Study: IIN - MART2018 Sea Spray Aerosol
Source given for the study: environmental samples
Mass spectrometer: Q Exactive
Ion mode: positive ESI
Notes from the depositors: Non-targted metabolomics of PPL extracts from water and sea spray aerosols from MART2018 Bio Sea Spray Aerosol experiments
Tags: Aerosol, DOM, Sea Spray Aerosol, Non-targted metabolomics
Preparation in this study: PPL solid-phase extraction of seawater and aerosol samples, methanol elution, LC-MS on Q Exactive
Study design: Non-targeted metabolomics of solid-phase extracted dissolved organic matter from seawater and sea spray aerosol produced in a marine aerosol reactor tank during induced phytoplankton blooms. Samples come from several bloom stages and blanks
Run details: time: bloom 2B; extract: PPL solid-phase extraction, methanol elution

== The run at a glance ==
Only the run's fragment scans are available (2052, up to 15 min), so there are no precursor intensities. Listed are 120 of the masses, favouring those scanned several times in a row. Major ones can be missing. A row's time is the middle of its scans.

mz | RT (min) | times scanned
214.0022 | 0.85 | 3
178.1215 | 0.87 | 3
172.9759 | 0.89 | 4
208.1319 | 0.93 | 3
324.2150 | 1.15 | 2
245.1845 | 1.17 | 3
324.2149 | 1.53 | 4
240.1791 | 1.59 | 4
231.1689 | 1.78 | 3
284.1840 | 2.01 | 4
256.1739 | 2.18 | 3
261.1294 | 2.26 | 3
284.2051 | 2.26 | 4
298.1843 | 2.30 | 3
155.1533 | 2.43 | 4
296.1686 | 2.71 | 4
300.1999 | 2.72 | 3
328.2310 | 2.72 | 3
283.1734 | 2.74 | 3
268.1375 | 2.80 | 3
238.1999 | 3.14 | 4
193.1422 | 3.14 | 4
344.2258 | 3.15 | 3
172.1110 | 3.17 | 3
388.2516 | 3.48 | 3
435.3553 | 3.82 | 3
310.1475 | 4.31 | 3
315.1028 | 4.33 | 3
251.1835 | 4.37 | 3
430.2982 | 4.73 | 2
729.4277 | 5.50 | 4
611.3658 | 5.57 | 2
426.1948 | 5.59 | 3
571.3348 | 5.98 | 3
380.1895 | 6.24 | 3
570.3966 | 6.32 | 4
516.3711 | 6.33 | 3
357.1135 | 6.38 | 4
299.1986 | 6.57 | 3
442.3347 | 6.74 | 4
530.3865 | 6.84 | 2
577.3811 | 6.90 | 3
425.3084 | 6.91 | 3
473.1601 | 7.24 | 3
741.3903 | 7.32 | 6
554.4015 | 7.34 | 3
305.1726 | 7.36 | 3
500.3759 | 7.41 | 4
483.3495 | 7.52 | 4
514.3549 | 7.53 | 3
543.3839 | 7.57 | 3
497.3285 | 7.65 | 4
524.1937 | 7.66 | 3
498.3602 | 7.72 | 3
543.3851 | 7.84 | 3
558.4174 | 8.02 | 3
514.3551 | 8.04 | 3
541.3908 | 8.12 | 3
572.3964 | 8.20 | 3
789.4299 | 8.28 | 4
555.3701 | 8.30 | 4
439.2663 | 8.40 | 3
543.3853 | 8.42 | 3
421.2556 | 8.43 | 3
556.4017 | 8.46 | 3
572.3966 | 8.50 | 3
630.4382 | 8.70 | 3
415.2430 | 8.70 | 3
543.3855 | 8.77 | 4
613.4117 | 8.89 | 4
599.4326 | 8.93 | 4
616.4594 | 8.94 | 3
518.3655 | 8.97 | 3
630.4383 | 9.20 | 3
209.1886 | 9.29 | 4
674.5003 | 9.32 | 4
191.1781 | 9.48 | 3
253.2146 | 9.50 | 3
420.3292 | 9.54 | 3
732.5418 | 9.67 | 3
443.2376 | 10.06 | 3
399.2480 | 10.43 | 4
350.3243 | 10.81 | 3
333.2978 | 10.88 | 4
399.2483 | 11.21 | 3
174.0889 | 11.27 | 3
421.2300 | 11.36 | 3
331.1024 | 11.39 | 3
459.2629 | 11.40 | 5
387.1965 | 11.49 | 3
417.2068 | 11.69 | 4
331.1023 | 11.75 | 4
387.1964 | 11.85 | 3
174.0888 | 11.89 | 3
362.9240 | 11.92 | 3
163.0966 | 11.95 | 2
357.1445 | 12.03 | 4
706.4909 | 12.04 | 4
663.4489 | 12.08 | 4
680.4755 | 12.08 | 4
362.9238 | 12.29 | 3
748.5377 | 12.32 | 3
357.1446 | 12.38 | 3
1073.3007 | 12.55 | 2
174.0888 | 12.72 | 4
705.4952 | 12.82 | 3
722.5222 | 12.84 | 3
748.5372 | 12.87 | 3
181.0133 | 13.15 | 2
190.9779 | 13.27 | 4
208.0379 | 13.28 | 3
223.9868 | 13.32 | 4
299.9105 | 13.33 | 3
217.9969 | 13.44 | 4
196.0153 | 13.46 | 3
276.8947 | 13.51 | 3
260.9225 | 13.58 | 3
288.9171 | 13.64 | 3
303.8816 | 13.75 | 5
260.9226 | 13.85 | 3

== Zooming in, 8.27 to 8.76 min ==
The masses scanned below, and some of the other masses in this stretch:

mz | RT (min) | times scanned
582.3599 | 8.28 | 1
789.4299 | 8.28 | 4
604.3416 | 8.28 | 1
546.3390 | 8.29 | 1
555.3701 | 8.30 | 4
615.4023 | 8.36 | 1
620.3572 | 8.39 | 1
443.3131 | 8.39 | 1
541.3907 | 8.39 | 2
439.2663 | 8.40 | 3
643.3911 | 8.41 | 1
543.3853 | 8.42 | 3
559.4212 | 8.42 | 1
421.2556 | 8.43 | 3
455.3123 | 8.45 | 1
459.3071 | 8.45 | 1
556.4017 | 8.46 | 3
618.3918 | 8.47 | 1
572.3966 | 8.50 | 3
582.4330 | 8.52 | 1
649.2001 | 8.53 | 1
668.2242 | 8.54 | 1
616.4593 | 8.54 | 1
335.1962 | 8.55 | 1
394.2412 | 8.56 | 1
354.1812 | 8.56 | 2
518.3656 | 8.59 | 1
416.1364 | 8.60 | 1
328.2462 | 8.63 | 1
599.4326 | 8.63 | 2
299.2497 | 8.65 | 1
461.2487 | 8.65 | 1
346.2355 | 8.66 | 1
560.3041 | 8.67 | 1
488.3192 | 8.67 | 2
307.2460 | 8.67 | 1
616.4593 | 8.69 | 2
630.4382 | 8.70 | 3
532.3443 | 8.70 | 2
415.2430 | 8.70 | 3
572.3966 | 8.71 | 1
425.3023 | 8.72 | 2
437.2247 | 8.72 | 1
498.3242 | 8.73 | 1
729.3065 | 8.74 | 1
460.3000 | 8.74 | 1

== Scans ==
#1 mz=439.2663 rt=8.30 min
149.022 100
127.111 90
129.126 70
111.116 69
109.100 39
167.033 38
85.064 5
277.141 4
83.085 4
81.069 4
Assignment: Ion C24H39O7+, likely [M+H]+ of C24H38O7; structure open. (p = 0.98).
Fragment ions:
  85.064 C5H9O+
  109.100 C8H13+
  111.116 C8H15+
  127.111 C8H15O+
  129.126 C8H17O+
  149.022 C8H5O3+
  167.033 C8H7O4+
  277.141 C16H21O4+ loss of C8H18O3

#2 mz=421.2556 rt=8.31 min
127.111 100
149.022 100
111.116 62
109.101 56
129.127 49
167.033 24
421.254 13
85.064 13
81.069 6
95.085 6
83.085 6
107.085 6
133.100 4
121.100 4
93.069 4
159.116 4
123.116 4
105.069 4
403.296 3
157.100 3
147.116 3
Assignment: Composition C24H37O6+; not identified further. (p = 0.94).
Fragment ions:
  81.069 C6H9+
  83.085 C6H11+
  85.064 C5H9O+
  95.085 C7H11+
  107.085 C8H11+
  109.101 C8H13+
  111.116 C8H15+
  127.111 C8H15O+
  129.127 C8H17O+
  149.022 C8H5O3+
  167.033 C8H7O4+
  421.254 precursor

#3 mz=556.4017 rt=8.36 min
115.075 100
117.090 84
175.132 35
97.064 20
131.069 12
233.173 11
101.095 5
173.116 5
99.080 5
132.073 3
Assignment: Ion C27H58NO10+, likely [M+NH4]+ of C27H54O10; structure open. (p = 0.97).
Fragment ions:
  97.064 C6H9O+
  99.080 C6H11O+
  101.095 C6H13O+
  115.075 C6H11O2+
  117.090 C6H13O2+
  131.069 C6H11O3+
  173.116 C9H17O3+
  175.132 C9H19O3+
  233.173 C12H25O4+

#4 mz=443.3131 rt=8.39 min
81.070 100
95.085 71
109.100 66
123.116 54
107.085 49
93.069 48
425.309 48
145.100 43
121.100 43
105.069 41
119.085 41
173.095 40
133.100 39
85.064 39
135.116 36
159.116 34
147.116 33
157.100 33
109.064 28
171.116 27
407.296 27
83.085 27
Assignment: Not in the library, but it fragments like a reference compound (CC(C(O)C=CC(C)(C)O)C1CCC2(C)C3C(=O)C=C4C(CCC(O)C4(C)C)C3(C)CCC12C) offset by -30.0470 = -C2H6. 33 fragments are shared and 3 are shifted. So [M+H]+ of C28H42O4. The link is tentative.
Fragment ions:
  81.070 C6H9+
  83.085 C6H11+
  93.069 C7H9+
  95.085 C7H11+
  105.069 C8H9+
  107.085 C8H11+
  109.064 C7H9O+
  109.100 C8H13+
  119.085 C9H11+
  121.100 C9H13+
  123.116 C9H15+
  133.100 C10H13+
  135.116 C10H15+
  145.100 C11H13+
  147.116 C11H15+
  157.100 C12H13+
  159.116 C12H15+
  171.116 C13H15+
  173.095 C12H13O+

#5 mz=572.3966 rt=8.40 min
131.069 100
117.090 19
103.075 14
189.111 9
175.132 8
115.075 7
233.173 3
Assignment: Ion C27H58NO11+, likely [M+NH4]+ of C27H54O11; structure open. (p = 0.99).
Fragment ions:
  103.075 C5H11O2+
  115.075 C6H11O2+
  117.090 C6H13O2+
  131.069 C6H11O3+
  175.132 C9H19O3+
  189.111 C9H17O4+
Ranked candidates for C27H54O11 [M+NH4]+:
  CC(O)COC(C)COC(C)COC(C)COC(C)COC(C)COC(C)COC(C)COC(C)C(=O)O (in silico), p=0.21
  CC(O)COC(C)COC(C)COC(C)C(=O)OC(C)COC(C)COC(C)COC(C)COC(C)CO, p=0.06
  CC(O)COC(C)COC(C)COC(C)COC(C)COC(C)COC(C)COC(C)COCCC(=O)O, p=0.04
  none of these, p=0.69

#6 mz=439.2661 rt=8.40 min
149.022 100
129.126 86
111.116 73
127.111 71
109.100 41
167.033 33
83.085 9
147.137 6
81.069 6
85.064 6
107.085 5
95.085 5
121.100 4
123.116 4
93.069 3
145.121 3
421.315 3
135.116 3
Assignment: Ion C24H39O7+, likely [M+H]+ of C24H38O7; structure open. (p = 0.98).
Fragment ions:
  81.069 C6H9+
  83.085 C6H11+
  85.064 C5H9O+
  95.085 C7H11+
  107.085 C8H11+
  109.100 C8H13+
  111.116 C8H15+
  127.111 C8H15O+
  129.126 C8H17O+
  147.137 C8H19O2+
  149.022 C8H5O3+
  167.033 C8H7O4+

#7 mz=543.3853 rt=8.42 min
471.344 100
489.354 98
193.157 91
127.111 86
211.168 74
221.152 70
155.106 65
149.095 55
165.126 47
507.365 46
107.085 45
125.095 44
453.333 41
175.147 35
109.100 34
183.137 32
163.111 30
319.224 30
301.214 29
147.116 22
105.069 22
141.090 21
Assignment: Ion C30H55O8+, likely [M+H]+ of C30H54O8; structure open. (p = 0.93).
Fragment ions:
  105.069 C8H9+
  107.085 C8H11+
  109.100 C8H13+
  125.095 C8H13O+
  127.111 C8H15O+
  141.090 C8H13O2+
  147.116 C11H15+
  149.095 C10H13O+
  155.106 C9H15O2+
  163.111 C11H15O+
  165.126 C11H17O+
  175.147 C13H19+
  183.137 C11H19O2+
  193.157 C13H21O+
  211.168 C13H23O2+
  221.152 C14H21O2+
  453.333 C30H45O3+
  471.344 C30H47O4+
  489.354 C30H49O5+ loss of 3 H2O
  507.365 C30H51O6+ loss of 2 H2O

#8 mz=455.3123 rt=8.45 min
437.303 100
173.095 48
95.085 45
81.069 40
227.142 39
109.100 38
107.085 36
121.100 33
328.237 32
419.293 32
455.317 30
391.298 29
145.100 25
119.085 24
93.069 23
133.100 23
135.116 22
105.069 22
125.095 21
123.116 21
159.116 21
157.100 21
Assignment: Composition C29H43O4+; not identified further. (p = 0.98).
Fragment ions:
  81.069 C6H9+
  93.069 C7H9+
  95.085 C7H11+
  105.069 C8H9+
  107.085 C8H11+
  109.100 C8H13+
  119.085 C9H11+
  121.100 C9H13+
  123.116 C9H15+
  125.095 C8H13O+
  133.100 C10H13+
  135.116 C10H15+
  145.100 C11H13+
  157.100 C12H13+
  159.116 C12H15+
  173.095 C12H13O+
  227.142 C16H19O+
  328.237 C22H32O2+•
  391.298 C28H39O+ loss of CH2O2 + H2O
  419.293 C29H39O2+ loss of 2 H2O
  437.303 C29H41O3+ loss of H2O
  455.317 precursor

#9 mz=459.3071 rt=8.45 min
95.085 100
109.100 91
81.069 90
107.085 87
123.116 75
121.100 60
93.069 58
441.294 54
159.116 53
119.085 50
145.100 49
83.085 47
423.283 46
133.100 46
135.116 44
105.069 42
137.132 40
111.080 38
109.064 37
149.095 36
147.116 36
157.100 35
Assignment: Ion C28H43O5+, likely [M+H]+ of C28H42O5; structure open. (p = 0.73).
Fragment ions:
  81.069 C6H9+
  83.085 C6H11+
  93.069 C7H9+
  95.085 C7H11+
  105.069 C8H9+
  107.085 C8H11+
  109.064 C7H9O+
  109.100 C8H13+
  111.080 C7H11O+
  119.085 C9H11+
  121.100 C9H13+
  123.116 C9H15+
  133.100 C10H13+
  135.116 C10H15+
  137.132 C10H17+
  145.100 C11H13+
  147.116 C11H15+
  149.095 C10H13O+
  157.100 C12H13+
  159.116 C12H15+

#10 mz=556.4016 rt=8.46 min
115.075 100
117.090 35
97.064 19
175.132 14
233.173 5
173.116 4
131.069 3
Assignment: Ion C27H58NO10+, likely [M+NH4]+ of C27H54O10; structure open. (p = 0.97).
Fragment ions:
  97.064 C6H9O+
  115.075 C6H11O2+
  117.090 C6H13O2+
  173.116 C9H17O3+
  175.132 C9H19O3+
  233.173 C12H25O4+

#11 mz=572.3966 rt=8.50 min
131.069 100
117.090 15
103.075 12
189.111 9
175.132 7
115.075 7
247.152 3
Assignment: Ion C27H58NO11+, likely [M+NH4]+ of C27H54O11; structure open. (p = 0.99).
Fragment ions:
  103.075 C5H11O2+
  115.075 C6H11O2+
  117.090 C6H13O2+
  131.069 C6H11O3+
  175.132 C9H19O3+
  189.111 C9H17O4+
Ranked candidates for C27H54O11 [M+NH4]+:
  CC(O)COC(C)COC(C)COC(C)COC(C)COC(C)COC(C)COC(C)COC(C)C(=O)O (in silico), p=0.21
  CC(O)COC(C)COC(C)COC(C)C(=O)OC(C)COC(C)COC(C)COC(C)COC(C)CO, p=0.06
  CC(O)COC(C)COC(C)COC(C)COC(C)COC(C)COC(C)COC(C)COCCC(=O)O, p=0.04
  none of these, p=0.69

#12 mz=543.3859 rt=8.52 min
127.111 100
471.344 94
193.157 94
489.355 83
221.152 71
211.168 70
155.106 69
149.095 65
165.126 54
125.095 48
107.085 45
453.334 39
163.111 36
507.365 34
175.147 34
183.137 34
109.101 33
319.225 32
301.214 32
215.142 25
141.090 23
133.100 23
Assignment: Ion C30H55O8+, likely [M+H]+ of C30H54O8; structure open. (p = 0.93).
Fragment ions:
  107.085 C8H11+
  109.101 C8H13+
  125.095 C8H13O+
  127.111 C8H15O+
  133.100 C10H13+
  141.090 C8H13O2+
  149.095 C10H13O+
  155.106 C9H15O2+
  163.111 C11H15O+
  165.126 C11H17O+
  175.147 C13H19+
  183.137 C11H19O2+
  193.157 C13H21O+
  211.168 C13H23O2+
  215.142 C15H19O+
  221.152 C14H21O2+
  453.334 C30H45O3+
  471.344 C30H47O4+
  489.355 C30H49O5+ loss of 3 H2O
  507.365 C30H51O6+ loss of 2 H2O

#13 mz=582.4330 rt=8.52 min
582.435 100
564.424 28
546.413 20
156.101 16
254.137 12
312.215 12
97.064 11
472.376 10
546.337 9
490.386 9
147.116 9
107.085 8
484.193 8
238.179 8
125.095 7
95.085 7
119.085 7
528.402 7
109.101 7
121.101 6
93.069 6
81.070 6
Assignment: Composition C33H60NO7+; not identified further. (p = 0.94).
Fragment ions:
  81.070 C6H9+
  93.069 C7H9+
  95.085 C7H11+
  97.064 C6H9O+
  107.085 C8H11+
  109.101 C8H13+
  119.085 C9H11+
  121.101 C9H13+
  125.095 C8H13O+
  147.116 C11H15+
  156.101 C8H14NO2+
  238.179 C14H24NO2+
  254.137 C13H20NO4+
  312.215 C17H30NO4+
  472.376 C30H50NO3+
  490.386 C30H52NO4+ loss of C3H8O3
  528.402 C33H54NO4+ loss of 3 H2O
  546.413 C33H56NO5+ loss of 2 H2O
  564.424 C33H58NO6+ loss of H2O
  582.435 precursor

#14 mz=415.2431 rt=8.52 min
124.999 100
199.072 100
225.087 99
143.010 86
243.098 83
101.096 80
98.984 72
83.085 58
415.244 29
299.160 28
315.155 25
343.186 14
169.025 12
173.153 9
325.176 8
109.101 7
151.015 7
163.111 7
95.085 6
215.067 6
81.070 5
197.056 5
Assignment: Level 3: C18H39O8P | [M+H]+ | CCCCOCCOP(=O)(OCCOCCCC)OCCOCCC(C)O or isomer.
Fragment ions:
  81.070 C6H9+
  83.085 C6H11+
  98.984 H4O4P+
  101.096 C6H13O+
  124.999 C2H6O4P+
  143.010 C2H8O5P+
  169.025 C4H10O5P+
  197.056 C6H14O5P+
  199.072 C6H16O5P+
  215.067 C6H16O6P+
  225.087 C8H18O5P+ loss of C10H22O3
  243.098 C8H20O6P+ loss of C10H20O2
  299.160 C12H28O6P+ loss of C6H12O2
  315.155 C12H28O7P+ loss of C6H12O
  343.186 C14H32O7P+ loss of C4H8O
  415.244 precursor

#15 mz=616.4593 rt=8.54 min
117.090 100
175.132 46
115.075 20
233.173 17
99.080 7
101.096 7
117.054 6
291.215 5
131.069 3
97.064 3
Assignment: [M+NH4]+ of C30H62O11: PPG (10), CC(O)COC(C)COC(C)COC(C)COC(C)COC(C)COC(C)COC(C)COC(C)COC(C)CO, or an isomer much like it. (p = 0.94).
Fragment ions:
  99.080 C6H11O+
  101.096 C6H13O+
  115.075 C6H11O2+
  117.054 C5H9O3+
  117.090 C6H13O2+
  175.132 C9H19O3+
  233.173 C12H25O4+
  291.215 C15H31O5+
Ranked candidates for C30H62O11 [M+NH4]+:
  PPG (10), CC(O)COC(C)COC(C)COC(C)COC(C)COC(C)COC(C)COC(C)COC(C)COC(C)CO, p=0.48
  CC(O)COC(C)COC(C)COC(C)COC(C)COCC(C)OCC(C)OCC(C)OCC(C)OCC(C)O, p=0.10
  none of these, p=0.42

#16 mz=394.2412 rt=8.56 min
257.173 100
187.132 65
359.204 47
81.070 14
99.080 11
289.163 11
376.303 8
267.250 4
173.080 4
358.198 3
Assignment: Ion C18H36NO8+, likely [M+NH4]+ of C18H32O8; structure open. (p = 0.99).
Fragment ions:
  81.070 C6H9+
  99.080 C6H11O+
  187.132 C10H19O3+
  257.173 C14H25O4+ loss of C4H11NO4
  289.163 C14H25O6+ loss of C4H11NO2
  359.204 C18H31O7+ loss of H2O + NH3

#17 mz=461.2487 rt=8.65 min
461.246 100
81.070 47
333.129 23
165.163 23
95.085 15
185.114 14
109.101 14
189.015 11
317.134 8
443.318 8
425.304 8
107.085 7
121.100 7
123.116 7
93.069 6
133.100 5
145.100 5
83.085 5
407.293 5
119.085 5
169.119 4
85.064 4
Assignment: Ion C24H38NaO7+, likely [M+Na]+ of C24H38O7; structure open. (p = 0.96).
Fragment ions:
  81.070 C6H9+
  83.085 C6H11+
  85.064 C5H9O+
  93.069 C7H9+
  95.085 C7H11+
  107.085 C8H11+
  109.101 C8H13+
  119.085 C9H11+
  121.100 C9H13+
  123.116 C9H15+
  133.100 C10H13+
  145.100 C11H13+
  165.163 C12H21+
  169.119 C8H18NaO2+
  185.114 C8H18NaO3+
  189.015 C8H6NaO4+
  317.134 C16H22NaO5+ loss of C8H16O2
  333.129 C16H22NaO6+ loss of C8H16O
  461.246 precursor

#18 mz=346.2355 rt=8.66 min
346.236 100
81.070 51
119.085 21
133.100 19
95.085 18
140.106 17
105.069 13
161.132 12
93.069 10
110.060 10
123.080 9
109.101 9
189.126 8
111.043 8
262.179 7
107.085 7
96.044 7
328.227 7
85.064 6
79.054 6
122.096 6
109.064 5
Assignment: Composition C21H32NO3+; not identified further. (p = 1.00).
Fragment ions:
  79.054 C6H7+
  81.070 C6H9+
  85.064 C5H9O+
  93.069 C7H9+
  95.085 C7H11+
  96.044 C5H6NO+
  105.069 C8H9+
  107.085 C8H11+
  109.064 C7H9O+
  109.101 C8H13+
  110.060 C6H8NO+
  111.043 C6H7O2+
  119.085 C9H11+
  122.096 C8H12N+
  123.080 C8H11O+
  133.100 C10H13+
  140.106 C8H14NO+
  161.132 C12H17+ loss of C9H15NO3
  189.126 C13H17O+ loss of C8H15NO2
  262.179 C16H24NO2+ loss of C5H8O
  346.236 precursor

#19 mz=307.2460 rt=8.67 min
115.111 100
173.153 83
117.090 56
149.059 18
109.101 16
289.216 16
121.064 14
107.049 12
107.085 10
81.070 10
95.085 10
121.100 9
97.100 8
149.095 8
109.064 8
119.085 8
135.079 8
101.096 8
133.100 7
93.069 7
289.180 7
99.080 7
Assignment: Ion C16H35O5+, likely [M+H]+ of C16H34O5; structure open. (p = 0.96).
Fragment ions:
  81.070 C6H9+
  93.069 C7H9+
  95.085 C7H11+
  97.100 C7H13+
  99.080 C6H11O+
  101.096 C6H13O+
  107.049 C7H7O+
  107.085 C8H11+
  109.064 C7H9O+
  109.101 C8H13+
  115.111 C7H15O+ loss of C9H20O4
  117.090 C6H13O2+ loss of C10H22O3
  119.085 C9H11+
  121.064 C8H9O+
  121.100 C9H13+
  133.100 C10H13+
  135.079 C9H11O+
  149.095 C10H13O+
  173.153 C10H21O2+ loss of C6H14O3

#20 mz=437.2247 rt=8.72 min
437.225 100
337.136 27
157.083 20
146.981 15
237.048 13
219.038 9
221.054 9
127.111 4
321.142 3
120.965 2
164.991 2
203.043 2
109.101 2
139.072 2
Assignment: Comes out with scan 14, and the two masses fit one molecule, C18H39O8P, as [M+H]+ there and [M+Na]+ here. That would make the ion C18H39NaO8P+.
Fragment ions:
  109.101 C8H13+
  127.111 C8H15O+
  139.072 C6H12NaO2+
  146.981 C2H5NaO4P+
  157.083 C6H14NaO3+
  164.991 C2H7NaO5P+
  203.043 C6H13NaO4P+
  219.038 C6H13NaO5P+
  221.054 C6H15NaO5P+
  237.048 C6H15NaO6P+
  321.142 C12H27NaO6P+ loss of C6H12O2
  337.136 C12H27NaO7P+ loss of C6H12O
  437.225 precursor
Ranked candidates for C18H39O8P [M+Na]+:
  bis(2-butoxyethyl) 2-(4-hydroxybutoxy)ethyl phosphate, CCCCOCCOP(=O)(OCCOCCCC)OCCOCCCCO, p=0.36
  bis(2-butoxyethyl) 2-(3-hydroxybutoxy)ethyl phosphate, CCCCOCCOP(=O)(OCCOCCCC)OCCOCCC(C)O, p=0.25
  bis(2-butoxyethyl) 2-(2-hydroxybutoxy)ethyl phosphate, CCCCOCCOP(=O)(OCCOCCCC)OCCOCC(O)CC (in silico), p=0.04
  none of these, p=0.35

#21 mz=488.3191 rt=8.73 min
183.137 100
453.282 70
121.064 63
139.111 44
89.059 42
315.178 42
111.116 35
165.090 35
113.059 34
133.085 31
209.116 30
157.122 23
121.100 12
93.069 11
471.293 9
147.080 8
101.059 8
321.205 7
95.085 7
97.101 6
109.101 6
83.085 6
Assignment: Ion C25H46NO8+, likely [M+NH4]+ of C25H42O8; structure open. (p = 0.99).
Fragment ions:
  83.085 C6H11+
  89.059 C4H9O2+
  93.069 C7H9+
  95.085 C7H11+
  97.101 C7H13+
  101.059 C5H9O2+
  109.101 C8H13+
  111.116 C8H15+
  113.059 C6H9O2+
  121.064 C8H9O+
  121.100 C9H13+
  133.085 C6H13O3+
  139.111 C9H15O+
  147.080 C10H11O+
  157.122 C9H17O2+
  165.090 C10H13O2+
  183.137 C11H19O2+
  209.116 C12H17O3+
  315.178 C16H27O6+ loss of C9H19NO2
  453.282 C25H41O7+ loss of H2O + NH3
  471.293 C25H43O8+ loss of NH3

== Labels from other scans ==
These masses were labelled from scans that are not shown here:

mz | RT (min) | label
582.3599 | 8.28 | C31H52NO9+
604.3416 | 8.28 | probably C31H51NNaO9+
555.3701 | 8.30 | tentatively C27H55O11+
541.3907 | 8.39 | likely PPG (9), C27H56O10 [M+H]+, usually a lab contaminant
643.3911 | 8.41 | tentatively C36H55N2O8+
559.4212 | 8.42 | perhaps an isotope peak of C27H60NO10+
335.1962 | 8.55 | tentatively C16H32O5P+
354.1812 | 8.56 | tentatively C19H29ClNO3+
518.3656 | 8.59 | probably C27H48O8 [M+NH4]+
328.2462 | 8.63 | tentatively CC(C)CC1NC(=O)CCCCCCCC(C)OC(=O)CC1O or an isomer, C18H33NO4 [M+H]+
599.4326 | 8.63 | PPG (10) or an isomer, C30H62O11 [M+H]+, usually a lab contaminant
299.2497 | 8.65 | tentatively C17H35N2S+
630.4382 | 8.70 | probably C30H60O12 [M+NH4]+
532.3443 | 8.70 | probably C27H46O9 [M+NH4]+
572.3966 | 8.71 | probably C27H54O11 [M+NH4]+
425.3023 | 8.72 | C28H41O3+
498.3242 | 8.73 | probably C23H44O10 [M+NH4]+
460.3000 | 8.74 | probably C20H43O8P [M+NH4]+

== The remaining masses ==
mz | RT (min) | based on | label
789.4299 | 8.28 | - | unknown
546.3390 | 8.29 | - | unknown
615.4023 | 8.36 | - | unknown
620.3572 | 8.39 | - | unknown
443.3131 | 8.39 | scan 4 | probably C28H42O4 [M+H]+
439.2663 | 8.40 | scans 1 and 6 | probably C24H38O7 [M+H]+
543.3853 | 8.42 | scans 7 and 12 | probably C30H54O8 [M+H]+
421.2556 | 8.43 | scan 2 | C24H37O6+
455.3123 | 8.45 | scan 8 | C29H43O4+
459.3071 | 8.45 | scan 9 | probably C28H42O5 [M+H]+
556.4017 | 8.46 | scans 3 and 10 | probably C27H54O10 [M+NH4]+
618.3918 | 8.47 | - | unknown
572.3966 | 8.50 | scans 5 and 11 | probably C27H54O11 [M+NH4]+
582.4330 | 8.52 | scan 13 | C33H60NO7+
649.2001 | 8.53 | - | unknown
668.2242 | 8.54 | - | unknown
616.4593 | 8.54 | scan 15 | PPG (10) or an isomer, C30H62O11 [M+NH4]+, usually a lab contaminant
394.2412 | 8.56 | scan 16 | probably C18H32O8 [M+NH4]+
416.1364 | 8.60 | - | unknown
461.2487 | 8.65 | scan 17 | probably C24H38O7 [M+Na]+
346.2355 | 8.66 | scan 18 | C21H32NO3+
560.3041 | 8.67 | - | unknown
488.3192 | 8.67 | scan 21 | probably C25H42O8 [M+NH4]+
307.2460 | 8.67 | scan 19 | probably C16H34O5 [M+H]+
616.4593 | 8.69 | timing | probably [M+NH4]+ of the molecule that gives 599.4326 (PPG (10) or an isomer), usually a lab contaminant
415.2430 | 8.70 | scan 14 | tentatively CCCCOCCOP(=O)(OCCOCCCC)OCCOCCC(C)O or an isomer, C18H39O8P [M+H]+, usually a lab contaminant
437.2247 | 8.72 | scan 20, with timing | probably [M+Na]+ of the molecule that gives 415.2430 (tentatively CCCCOCCOP(=O)(OCCOCCCC)OCCOCCC(C)O or an isomer), usually a lab contaminant
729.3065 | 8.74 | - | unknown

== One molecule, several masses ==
- At 8.63 min, 2 masses probably come from one molecule, PPG (10) or an isomer (C30H62O11), usually a lab contaminant: 599.4326 [M+H]+ and 616.4593 [M+NH4]+.
- At 8.70 min, 2 masses probably come from one molecule, tentatively CCCCOCCOP(=O)(OCCOCCCC)OCCOCCC(C)O or an isomer (C18H39O8P), usually a lab contaminant: 415.2430 [M+H]+ and 437.2247 [M+Na]+.